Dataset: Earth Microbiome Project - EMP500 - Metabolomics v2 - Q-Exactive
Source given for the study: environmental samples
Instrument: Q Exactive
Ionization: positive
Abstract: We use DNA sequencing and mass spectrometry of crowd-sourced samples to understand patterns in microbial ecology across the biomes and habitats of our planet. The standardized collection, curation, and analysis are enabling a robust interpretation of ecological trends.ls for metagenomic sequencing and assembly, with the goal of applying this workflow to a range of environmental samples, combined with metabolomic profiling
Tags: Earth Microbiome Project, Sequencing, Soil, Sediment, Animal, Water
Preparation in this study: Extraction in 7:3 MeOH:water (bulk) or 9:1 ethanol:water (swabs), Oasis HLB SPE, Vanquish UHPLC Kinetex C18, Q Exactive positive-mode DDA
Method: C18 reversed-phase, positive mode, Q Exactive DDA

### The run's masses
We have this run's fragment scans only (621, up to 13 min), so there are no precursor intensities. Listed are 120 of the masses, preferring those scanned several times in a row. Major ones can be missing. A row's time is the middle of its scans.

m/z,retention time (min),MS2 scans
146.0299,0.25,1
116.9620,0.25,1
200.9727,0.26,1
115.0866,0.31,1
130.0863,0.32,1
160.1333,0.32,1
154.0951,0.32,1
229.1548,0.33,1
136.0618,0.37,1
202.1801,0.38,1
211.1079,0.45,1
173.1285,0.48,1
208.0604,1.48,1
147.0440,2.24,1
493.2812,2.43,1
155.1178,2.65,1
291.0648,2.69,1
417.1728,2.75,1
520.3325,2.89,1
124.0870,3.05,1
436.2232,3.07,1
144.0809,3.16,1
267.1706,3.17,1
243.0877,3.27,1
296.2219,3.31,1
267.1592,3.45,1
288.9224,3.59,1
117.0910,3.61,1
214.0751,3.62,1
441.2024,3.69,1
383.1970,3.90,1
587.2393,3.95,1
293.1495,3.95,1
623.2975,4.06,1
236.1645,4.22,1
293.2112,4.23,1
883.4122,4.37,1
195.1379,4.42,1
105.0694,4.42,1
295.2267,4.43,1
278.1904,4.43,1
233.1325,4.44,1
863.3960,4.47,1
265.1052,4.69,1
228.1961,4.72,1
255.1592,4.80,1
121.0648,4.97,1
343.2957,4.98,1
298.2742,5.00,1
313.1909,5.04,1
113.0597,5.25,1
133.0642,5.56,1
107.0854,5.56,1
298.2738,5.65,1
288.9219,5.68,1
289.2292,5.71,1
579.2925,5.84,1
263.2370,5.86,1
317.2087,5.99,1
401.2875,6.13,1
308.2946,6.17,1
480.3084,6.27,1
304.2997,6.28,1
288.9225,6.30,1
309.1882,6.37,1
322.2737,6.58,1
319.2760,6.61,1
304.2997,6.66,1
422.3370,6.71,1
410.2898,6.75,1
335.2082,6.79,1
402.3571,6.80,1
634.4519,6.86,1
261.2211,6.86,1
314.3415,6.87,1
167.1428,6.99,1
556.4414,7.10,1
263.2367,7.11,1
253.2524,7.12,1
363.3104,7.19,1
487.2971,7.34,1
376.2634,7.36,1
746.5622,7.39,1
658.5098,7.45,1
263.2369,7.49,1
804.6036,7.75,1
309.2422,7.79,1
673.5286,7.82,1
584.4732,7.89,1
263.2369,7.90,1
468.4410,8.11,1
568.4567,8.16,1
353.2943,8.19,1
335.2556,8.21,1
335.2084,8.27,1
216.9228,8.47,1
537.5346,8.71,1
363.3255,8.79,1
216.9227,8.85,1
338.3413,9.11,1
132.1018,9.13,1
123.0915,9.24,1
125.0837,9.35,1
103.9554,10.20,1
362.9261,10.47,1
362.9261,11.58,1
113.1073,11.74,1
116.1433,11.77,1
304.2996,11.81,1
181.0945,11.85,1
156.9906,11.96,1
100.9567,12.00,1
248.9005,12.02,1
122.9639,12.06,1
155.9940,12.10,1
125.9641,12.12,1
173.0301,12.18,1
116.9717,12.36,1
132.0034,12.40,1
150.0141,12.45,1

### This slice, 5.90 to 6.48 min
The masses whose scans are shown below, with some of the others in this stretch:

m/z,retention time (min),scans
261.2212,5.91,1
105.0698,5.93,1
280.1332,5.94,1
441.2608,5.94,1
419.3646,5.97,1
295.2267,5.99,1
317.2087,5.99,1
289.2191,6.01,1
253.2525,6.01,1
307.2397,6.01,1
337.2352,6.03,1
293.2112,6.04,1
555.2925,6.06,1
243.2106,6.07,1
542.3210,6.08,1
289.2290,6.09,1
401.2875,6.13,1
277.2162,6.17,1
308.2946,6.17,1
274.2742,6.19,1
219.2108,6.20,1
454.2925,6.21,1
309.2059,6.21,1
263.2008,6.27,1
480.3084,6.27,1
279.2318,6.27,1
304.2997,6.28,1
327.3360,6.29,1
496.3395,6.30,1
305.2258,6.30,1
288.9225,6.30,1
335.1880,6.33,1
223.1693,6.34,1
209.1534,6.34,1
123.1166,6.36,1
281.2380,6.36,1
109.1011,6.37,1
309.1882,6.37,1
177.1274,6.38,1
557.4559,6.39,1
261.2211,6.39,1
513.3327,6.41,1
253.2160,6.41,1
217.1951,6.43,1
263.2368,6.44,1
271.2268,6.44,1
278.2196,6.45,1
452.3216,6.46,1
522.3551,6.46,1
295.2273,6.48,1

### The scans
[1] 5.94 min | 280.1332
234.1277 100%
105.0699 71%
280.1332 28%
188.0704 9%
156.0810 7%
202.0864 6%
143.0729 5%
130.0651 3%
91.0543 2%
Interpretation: Ion C18H18NO2+, likely [M+H]+ of C18H17NO2; structure open.
Fragment ions:
- 280.1332 C18H18NO2+ precursor
- 234.1277 C17H16N+ (loss of CH2O2)
- 202.0864 C12H12NO2+ (loss of C6H6)
- 188.0704 C11H10NO2+ (loss of C7H8)
- 156.0810 C11H10N+
- 105.0699 C8H9+

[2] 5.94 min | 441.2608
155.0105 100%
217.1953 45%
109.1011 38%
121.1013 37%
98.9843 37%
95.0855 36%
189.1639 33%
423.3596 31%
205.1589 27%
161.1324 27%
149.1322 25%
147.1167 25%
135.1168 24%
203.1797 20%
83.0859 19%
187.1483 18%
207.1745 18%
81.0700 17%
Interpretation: Tentatively the lipid LPG O-14:1 (C20H41O8P, [M+H]+). This scan alone may not settle the call.
Fragment ions:
- 217.1953 C16H25+
- 207.1745 C14H23O+
- 205.1589 C14H21O+
- 203.1797 C15H23+
- 189.1639 C14H21+
- 187.1483 C14H19+
- 161.1324 C12H17+
- 155.0105 C3H8O5P+
- 149.1322 C11H17+
- 147.1167 C11H15+
- 135.1168 C10H15+
- 121.1013 C9H13+
- 109.1011 C8H13+
- 98.9843 H4O4P+
- 95.0855 C7H11+
- 83.0859 C6H11+
- 81.0700 C6H9+

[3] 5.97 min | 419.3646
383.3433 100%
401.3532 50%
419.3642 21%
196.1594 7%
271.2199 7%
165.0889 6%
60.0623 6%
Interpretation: Best ion formula, uncertain: C24H52O3P+.
Structure candidates for C24H51O3P [M+H]+, most likely first:
- 8-[bis(8-hydroxyoctyl)phosphanyl]octan-1-ol, OCCCCCCCCP(CCCCCCCCO)CCCCCCCCO, p=0.09
- 2-[2-hydroxyethyl(icosyl)phosphoryl]ethanol, CCCCCCCCCCCCCCCCCCCCP(=O)(CCO)CCO, p=0.05
- 1-[bis(1-hydroxyoctyl)phosphanyl]octan-1-ol, CCCCCCCC(O)P(C(O)CCCCCCC)C(O)CCCCCCC, p=0.05
- other, p=0.81

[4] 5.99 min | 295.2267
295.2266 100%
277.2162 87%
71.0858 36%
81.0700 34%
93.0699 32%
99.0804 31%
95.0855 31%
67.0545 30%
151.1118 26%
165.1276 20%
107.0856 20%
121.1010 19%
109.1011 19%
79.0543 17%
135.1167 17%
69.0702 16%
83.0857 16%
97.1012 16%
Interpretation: Tentatively the lipid FA 18:3;O (C18H30O3, [M+H]+).
Fragment ions:
- 295.2266 C18H31O3+ precursor
- 277.2162 C18H29O2+ (loss of H2O)
- 165.1276 C11H17O+
- 151.1118 C10H15O+
- 135.1167 C10H15+
- 121.1010 C9H13+
- 109.1011 C8H13+
- 107.0856 C8H11+
- 99.0804 C6H11O+
- 97.1012 C7H13+
- 95.0855 C7H11+
- 93.0699 C7H9+
- 83.0857 C6H11+
- 81.0700 C6H9+
- 79.0543 C6H7+
- 71.0858 C5H11+
- 69.0702 C5H9+
- 67.0545 C5H7+

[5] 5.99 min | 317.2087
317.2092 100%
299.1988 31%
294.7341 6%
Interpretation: Elutes with scan 4, and together they fit one molecule, C18H30O3, as [M+H]+ there and [M+Na]+ here. Tentatively the lipid FA 18:3;O (C18H30O3, [M+Na]+). This ion alone may not settle the call.
Fragment ions:
- 317.2092 C18H30NaO3+ precursor
- 299.1988 C18H28NaO2+ (loss of H2O)

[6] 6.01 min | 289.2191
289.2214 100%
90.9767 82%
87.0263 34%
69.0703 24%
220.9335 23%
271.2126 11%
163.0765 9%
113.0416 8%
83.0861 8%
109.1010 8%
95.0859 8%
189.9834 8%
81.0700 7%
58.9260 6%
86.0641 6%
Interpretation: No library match. No formula scored well. By mass alone: 81.0700 C6H9+, 69.0703 C5H9+.

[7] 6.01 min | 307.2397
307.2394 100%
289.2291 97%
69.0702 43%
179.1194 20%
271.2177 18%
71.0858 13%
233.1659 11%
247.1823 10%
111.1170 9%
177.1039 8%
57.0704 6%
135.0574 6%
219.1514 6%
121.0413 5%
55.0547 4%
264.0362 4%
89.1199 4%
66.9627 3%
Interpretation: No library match. Ranked ion formulas (unconfirmed): C16H36O3P+, score 0.19. Losses from the precursor: H2O to 289.2291, 2 H2O to 271.2177. By mass alone: 111.1170 C8H15+, 71.0858 C5H11+, 69.0702 C5H9+, 57.0704 C4H9+.

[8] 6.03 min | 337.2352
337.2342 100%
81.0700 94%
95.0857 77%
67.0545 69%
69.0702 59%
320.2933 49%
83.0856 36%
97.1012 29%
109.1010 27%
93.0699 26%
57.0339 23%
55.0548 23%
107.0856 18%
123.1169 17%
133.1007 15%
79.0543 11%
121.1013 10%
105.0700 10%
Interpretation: Best ion formula, uncertain: C18H34NaO4+.
Fragment ions:
- 337.2342 C18H34NaO4+ precursor
- 133.1007 C10H13+
- 123.1169 C9H15+
- 121.1013 C9H13+
- 109.1010 C8H13+
- 107.0856 C8H11+
- 105.0700 C8H9+
- 97.1012 C7H13+
- 95.0857 C7H11+
- 93.0699 C7H9+
- 83.0856 C6H11+
- 81.0700 C6H9+
- 79.0543 C6H7+
- 69.0702 C5H9+
- 67.0545 C5H7+
- 57.0339 C3H5O+
- 55.0548 C4H7+

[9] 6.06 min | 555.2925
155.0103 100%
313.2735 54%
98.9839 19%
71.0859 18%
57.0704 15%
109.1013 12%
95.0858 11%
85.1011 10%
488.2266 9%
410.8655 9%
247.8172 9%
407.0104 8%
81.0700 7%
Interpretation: Tentatively the lipid LPI 16:0 (C25H49O12P, [M+H-H2O]+).
Fragment ions:
- 313.2735 C19H37O3+
- 155.0103 C3H8O5P+
- 109.1013 C8H13+
- 98.9839 H4O4P+
- 95.0858 C7H11+
- 85.1011 C6H13+
- 81.0700 C6H9+
- 71.0859 C5H11+
- 57.0704 C4H9+

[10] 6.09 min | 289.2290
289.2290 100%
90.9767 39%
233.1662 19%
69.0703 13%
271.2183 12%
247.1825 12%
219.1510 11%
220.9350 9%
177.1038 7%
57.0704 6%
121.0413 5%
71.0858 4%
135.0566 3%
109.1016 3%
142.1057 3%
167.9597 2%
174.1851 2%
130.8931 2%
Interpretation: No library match. No formula scored well. Losses from the precursor: H2O to 271.2183, C3H6 to 247.1825, C4H8 to 233.1662. By mass alone: 174.1851 C10H24NO+, 109.1016 C8H13+, 71.0858 C5H11+, 69.0703 C5H9+, 57.0704 C4H9+.

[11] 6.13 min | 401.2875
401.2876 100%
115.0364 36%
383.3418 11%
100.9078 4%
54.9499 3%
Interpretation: Ion C20H42NaO6+, likely [M+Na]+ of C20H42O6; structure open. This scan alone may not settle the call.
Fragment ions:
- 401.2876 C20H42NaO6+ precursor
- 115.0364 C3H8NaO3+

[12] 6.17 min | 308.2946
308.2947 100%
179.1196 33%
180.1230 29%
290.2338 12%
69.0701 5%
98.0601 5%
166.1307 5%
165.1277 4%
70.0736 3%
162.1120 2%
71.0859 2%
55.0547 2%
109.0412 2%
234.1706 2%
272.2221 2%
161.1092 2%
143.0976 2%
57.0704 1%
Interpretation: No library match. No formula scored well. By mass alone: 165.1277 C11H17O+, 98.0601 C5H8NO+, 71.0859 C5H11+, 69.0701 C5H9+, 55.0547 C4H7+.

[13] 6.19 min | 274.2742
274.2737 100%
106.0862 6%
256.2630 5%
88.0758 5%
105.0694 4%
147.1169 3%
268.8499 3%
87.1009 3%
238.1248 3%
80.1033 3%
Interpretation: The ion is C16H36NO2+.

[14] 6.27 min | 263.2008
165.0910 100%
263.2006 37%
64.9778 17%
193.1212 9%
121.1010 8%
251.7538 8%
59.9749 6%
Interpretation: Best ion formula, uncertain: C17H27O2+.
Structure candidates for C17H26O2 [M+H]+, most likely first:
- heptyl 4-propan-2-ylbenzoate, CCCCCCCOC(=O)c1ccc(C(C)C)cc1, p=0.16
- 2-butyl-2,5,7,8-tetramethyl-3,4-dihydrochromen-6-ol, CCCCC1(C)CCc2c(C)c(O)c(C)c(C)c2O1, p=0.09
- 2,2-dimethyl-4,7-di(propan-2-yl)-3,4-dihydrochromen-6-ol, CC(C)c1cc2c(cc1O)C(C(C)C)CC(C)(C)O2, p=0.08
- other, p=0.67
Fragment ions:
- 263.2006 C17H27O2+ precursor
- 165.0910 C10H13O2+ (loss of C7H14)
- 121.1010 C9H13+

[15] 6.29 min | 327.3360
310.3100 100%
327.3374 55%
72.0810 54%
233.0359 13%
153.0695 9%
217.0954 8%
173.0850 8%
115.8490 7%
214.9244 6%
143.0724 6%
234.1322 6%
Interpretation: Tentatively palmitoylputrescine, CCCCCCCCCCCCCCCC(=O)NCCCCN or a related isomer (C20H42N2O, [M+H]+).
Fragment ions:
- 327.3374 C20H43N2O+ precursor
- 310.3100 C20H40NO+ (loss of NH3)
- 72.0810 C4H10N+

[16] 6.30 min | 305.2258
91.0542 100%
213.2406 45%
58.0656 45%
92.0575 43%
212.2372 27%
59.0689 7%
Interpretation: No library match. No formula scored well. By mass alone: 91.0542 C7H7+, 58.0656 C3H8N+.

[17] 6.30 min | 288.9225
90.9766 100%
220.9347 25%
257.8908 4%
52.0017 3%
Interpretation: Reads as inorganic or metal-containing ion.

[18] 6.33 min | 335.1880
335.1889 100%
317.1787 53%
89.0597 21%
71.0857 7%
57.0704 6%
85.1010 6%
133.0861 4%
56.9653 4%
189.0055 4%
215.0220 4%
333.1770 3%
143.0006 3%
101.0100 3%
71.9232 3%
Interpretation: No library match. Ranked ion formulas (unconfirmed): C16H31O5S+, score 0.81. If right, neutral C16H30O5S, [M+H]+. Assuming C16H31O5S+: assigned product ions: 317.1787 C16H29O4S+, 143.0006 C2H7O5S+, 133.0861 C6H13O3+, 89.0597 C4H9O2+, 85.1010 C6H13+, 71.0857 C5H11+, 57.0704 C4H9+.

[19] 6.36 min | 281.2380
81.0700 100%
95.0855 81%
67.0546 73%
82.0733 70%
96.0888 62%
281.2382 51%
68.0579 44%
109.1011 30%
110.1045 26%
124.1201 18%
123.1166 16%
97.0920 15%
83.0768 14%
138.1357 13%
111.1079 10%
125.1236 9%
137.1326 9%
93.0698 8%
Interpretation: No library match. No formula scored well. By mass alone: 81.0700 C6H9+, 67.0546 C5H7+.

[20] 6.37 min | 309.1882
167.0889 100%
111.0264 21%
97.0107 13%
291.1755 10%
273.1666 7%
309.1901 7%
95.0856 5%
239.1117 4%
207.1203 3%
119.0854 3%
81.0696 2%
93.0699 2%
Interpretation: Best ion formula, uncertain: C18H29O2S+.
Fragment ions:
- 309.1901 C18H29O2S+ precursor
- 273.1666 C18H25S+ (loss of 2 H2O)
- 167.0889 C10H15S+
- 111.0264 C6H7S+
- 97.0107 C5H5S+
- 95.0856 C7H11+

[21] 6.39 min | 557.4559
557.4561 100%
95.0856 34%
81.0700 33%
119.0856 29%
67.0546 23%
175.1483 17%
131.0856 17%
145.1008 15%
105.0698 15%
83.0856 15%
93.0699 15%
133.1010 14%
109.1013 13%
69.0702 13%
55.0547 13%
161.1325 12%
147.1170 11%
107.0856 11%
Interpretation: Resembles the [M+H]+ spectrum of DG 36:6 (m/z 613.4827); the precursor differs by -C3H4O. That gives C36H60O4 ([M+H]+). The link is tentative.
Fragment ions:
- 557.4561 C36H61O4+ precursor
- 175.1483 C13H19+
- 161.1325 C12H17+
- 147.1170 C11H15+
- 145.1008 C11H13+
- 133.1010 C10H13+
- 131.0856 C10H11+
- 119.0856 C9H11+
- 109.1013 C8H13+
- 107.0856 C8H11+
- 105.0698 C8H9+
- 95.0856 C7H11+
- 93.0699 C7H9+
- 83.0856 C6H11+
- 81.0700 C6H9+
- 69.0702 C5H9+
- 67.0546 C5H7+
- 55.0547 C4H7+

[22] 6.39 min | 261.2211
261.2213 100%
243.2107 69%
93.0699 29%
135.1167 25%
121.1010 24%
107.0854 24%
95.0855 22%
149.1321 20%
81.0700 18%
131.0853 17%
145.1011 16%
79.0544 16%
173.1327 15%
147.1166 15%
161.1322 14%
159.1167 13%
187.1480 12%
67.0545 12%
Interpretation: Tentatively the lipid FA 18:3 (C18H30O2, [M+H-H2O]+).
Fragment ions:
- 261.2213 C18H29O+ precursor
- 243.2107 C18H27+ (loss of H2O)
- 187.1480 C14H19+ (loss of C4H10O)
- 173.1327 C13H17+ (loss of C5H12O)
- 161.1322 C12H17+
- 159.1167 C12H15+
- 149.1321 C11H17+
- 147.1166 C11H15+
- 145.1011 C11H13+
- 135.1167 C10H15+
- 131.0853 C10H11+
- 121.1010 C9H13+
- 107.0854 C8H11+
- 95.0855 C7H11+
- 93.0699 C7H9+
- 81.0700 C6H9+
- 79.0544 C6H7+
- 67.0545 C5H7+

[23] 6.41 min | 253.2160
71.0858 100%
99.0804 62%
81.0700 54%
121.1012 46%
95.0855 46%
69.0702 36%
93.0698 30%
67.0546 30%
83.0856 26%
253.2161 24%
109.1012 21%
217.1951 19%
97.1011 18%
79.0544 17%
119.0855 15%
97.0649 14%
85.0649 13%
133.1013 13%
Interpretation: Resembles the [M+H-H2O]+ spectrum of FA 18:2;O (m/z 279.2319); the precursor differs by -C2H2. Ion formula C16H29O2+. Treat the relationship as a lead only.
Fragment ions:
- 253.2161 C16H29O2+ precursor
- 217.1951 C16H25+ (loss of 2 H2O)
- 133.1013 C10H13+
- 121.1012 C9H13+
- 119.0855 C9H11+
- 109.1012 C8H13+
- 99.0804 C6H11O+
- 97.1011 C7H13+
- 97.0649 C6H9O+
- 95.0855 C7H11+
- 93.0698 C7H9+
- 85.0649 C5H9O+
- 83.0856 C6H11+
- 81.0700 C6H9+
- 79.0544 C6H7+
- 71.0858 C5H11+
- 69.0702 C5H9+
- 67.0546 C5H7+

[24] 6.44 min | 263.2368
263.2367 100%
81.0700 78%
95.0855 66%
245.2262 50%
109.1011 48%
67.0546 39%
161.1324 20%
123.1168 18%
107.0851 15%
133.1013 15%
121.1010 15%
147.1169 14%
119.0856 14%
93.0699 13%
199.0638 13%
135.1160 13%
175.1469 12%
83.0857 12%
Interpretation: The ion is C18H31O+. Class: Fatty Acyls.
Fragment ions:
- 263.2367 C18H31O+ precursor
- 245.2262 C18H29+ (loss of H2O)
- 161.1324 C12H17+
- 147.1169 C11H15+
- 135.1160 C10H15+
- 133.1013 C10H13+
- 123.1168 C9H15+
- 121.1010 C9H13+
- 119.0856 C9H11+
- 109.1011 C8H13+
- 107.0851 C8H11+
- 95.0855 C7H11+
- 93.0699 C7H9+
- 83.0857 C6H11+
- 81.0700 C6H9+
- 67.0546 C5H7+

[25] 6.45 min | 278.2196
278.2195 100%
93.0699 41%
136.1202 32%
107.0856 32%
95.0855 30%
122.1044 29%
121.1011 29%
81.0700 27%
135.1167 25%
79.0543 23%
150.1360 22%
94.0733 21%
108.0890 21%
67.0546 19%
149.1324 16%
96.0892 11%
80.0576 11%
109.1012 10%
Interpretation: The ion is C18H29O2+. What was isolated is the M+1 isotope of that ion.

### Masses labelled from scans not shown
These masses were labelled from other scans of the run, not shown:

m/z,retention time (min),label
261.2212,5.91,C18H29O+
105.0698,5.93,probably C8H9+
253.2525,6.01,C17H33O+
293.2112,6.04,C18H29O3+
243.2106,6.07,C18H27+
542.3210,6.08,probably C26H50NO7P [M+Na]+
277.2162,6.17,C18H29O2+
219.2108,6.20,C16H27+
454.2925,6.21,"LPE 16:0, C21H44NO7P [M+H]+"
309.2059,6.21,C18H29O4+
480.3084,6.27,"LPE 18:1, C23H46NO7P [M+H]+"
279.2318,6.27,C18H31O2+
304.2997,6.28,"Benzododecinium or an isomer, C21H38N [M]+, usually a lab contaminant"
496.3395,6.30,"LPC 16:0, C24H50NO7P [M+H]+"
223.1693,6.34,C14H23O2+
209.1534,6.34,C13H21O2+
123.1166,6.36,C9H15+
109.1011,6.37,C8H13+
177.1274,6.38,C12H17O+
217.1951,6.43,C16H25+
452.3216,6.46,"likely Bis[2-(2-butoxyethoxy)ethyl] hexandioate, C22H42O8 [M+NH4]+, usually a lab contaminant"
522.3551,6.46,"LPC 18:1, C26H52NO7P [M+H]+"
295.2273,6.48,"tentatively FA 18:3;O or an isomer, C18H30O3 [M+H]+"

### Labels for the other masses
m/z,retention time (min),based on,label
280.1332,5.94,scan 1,probably C18H17NO2 [M+H]+
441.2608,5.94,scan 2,"tentatively LPG O-14:1, C20H41O8P [M+H]+"
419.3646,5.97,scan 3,tentatively C24H52O3P+
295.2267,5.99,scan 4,"tentatively FA 18:3;O, C18H30O3 [M+H]+"
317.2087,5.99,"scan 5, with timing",probably [M+Na]+ of the molecule that gives 295.2267 (tentatively FA 18:3;O)
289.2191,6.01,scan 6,unknown
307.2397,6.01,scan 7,unknown
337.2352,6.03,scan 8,tentatively C18H34NaO4+
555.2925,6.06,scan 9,"tentatively LPI 16:0, C25H49O12P [M+H-H2O]+"
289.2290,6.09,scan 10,unknown
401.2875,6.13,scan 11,probably C20H42O6 [M+Na]+
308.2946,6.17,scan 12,unknown
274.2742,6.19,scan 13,probably C16H36NO2+
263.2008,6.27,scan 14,tentatively C17H27O2+
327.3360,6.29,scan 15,"tentatively palmitoylputrescine or an isomer, C20H42N2O [M+H]+"
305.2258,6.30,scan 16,unknown
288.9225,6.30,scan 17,probably an inorganic or metal-containing ion
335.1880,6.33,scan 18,unknown
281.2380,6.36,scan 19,unknown
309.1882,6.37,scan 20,tentatively C18H29O2S+
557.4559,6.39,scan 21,probably C36H60O4 [M+H]+
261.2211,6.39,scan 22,"tentatively FA 18:3, C18H30O2 [M+H-H2O]+"
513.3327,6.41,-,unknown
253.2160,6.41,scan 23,C16H29O2+
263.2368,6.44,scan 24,C18H31O+
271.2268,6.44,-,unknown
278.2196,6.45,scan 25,perhaps an isotope peak of C18H29O2+

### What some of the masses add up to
- At 5.99 min, 2 masses probably come from one molecule, tentatively FA 18:3;O (C18H30O3): 295.2267 [M+H]+ and 317.2087 [M+Na]+.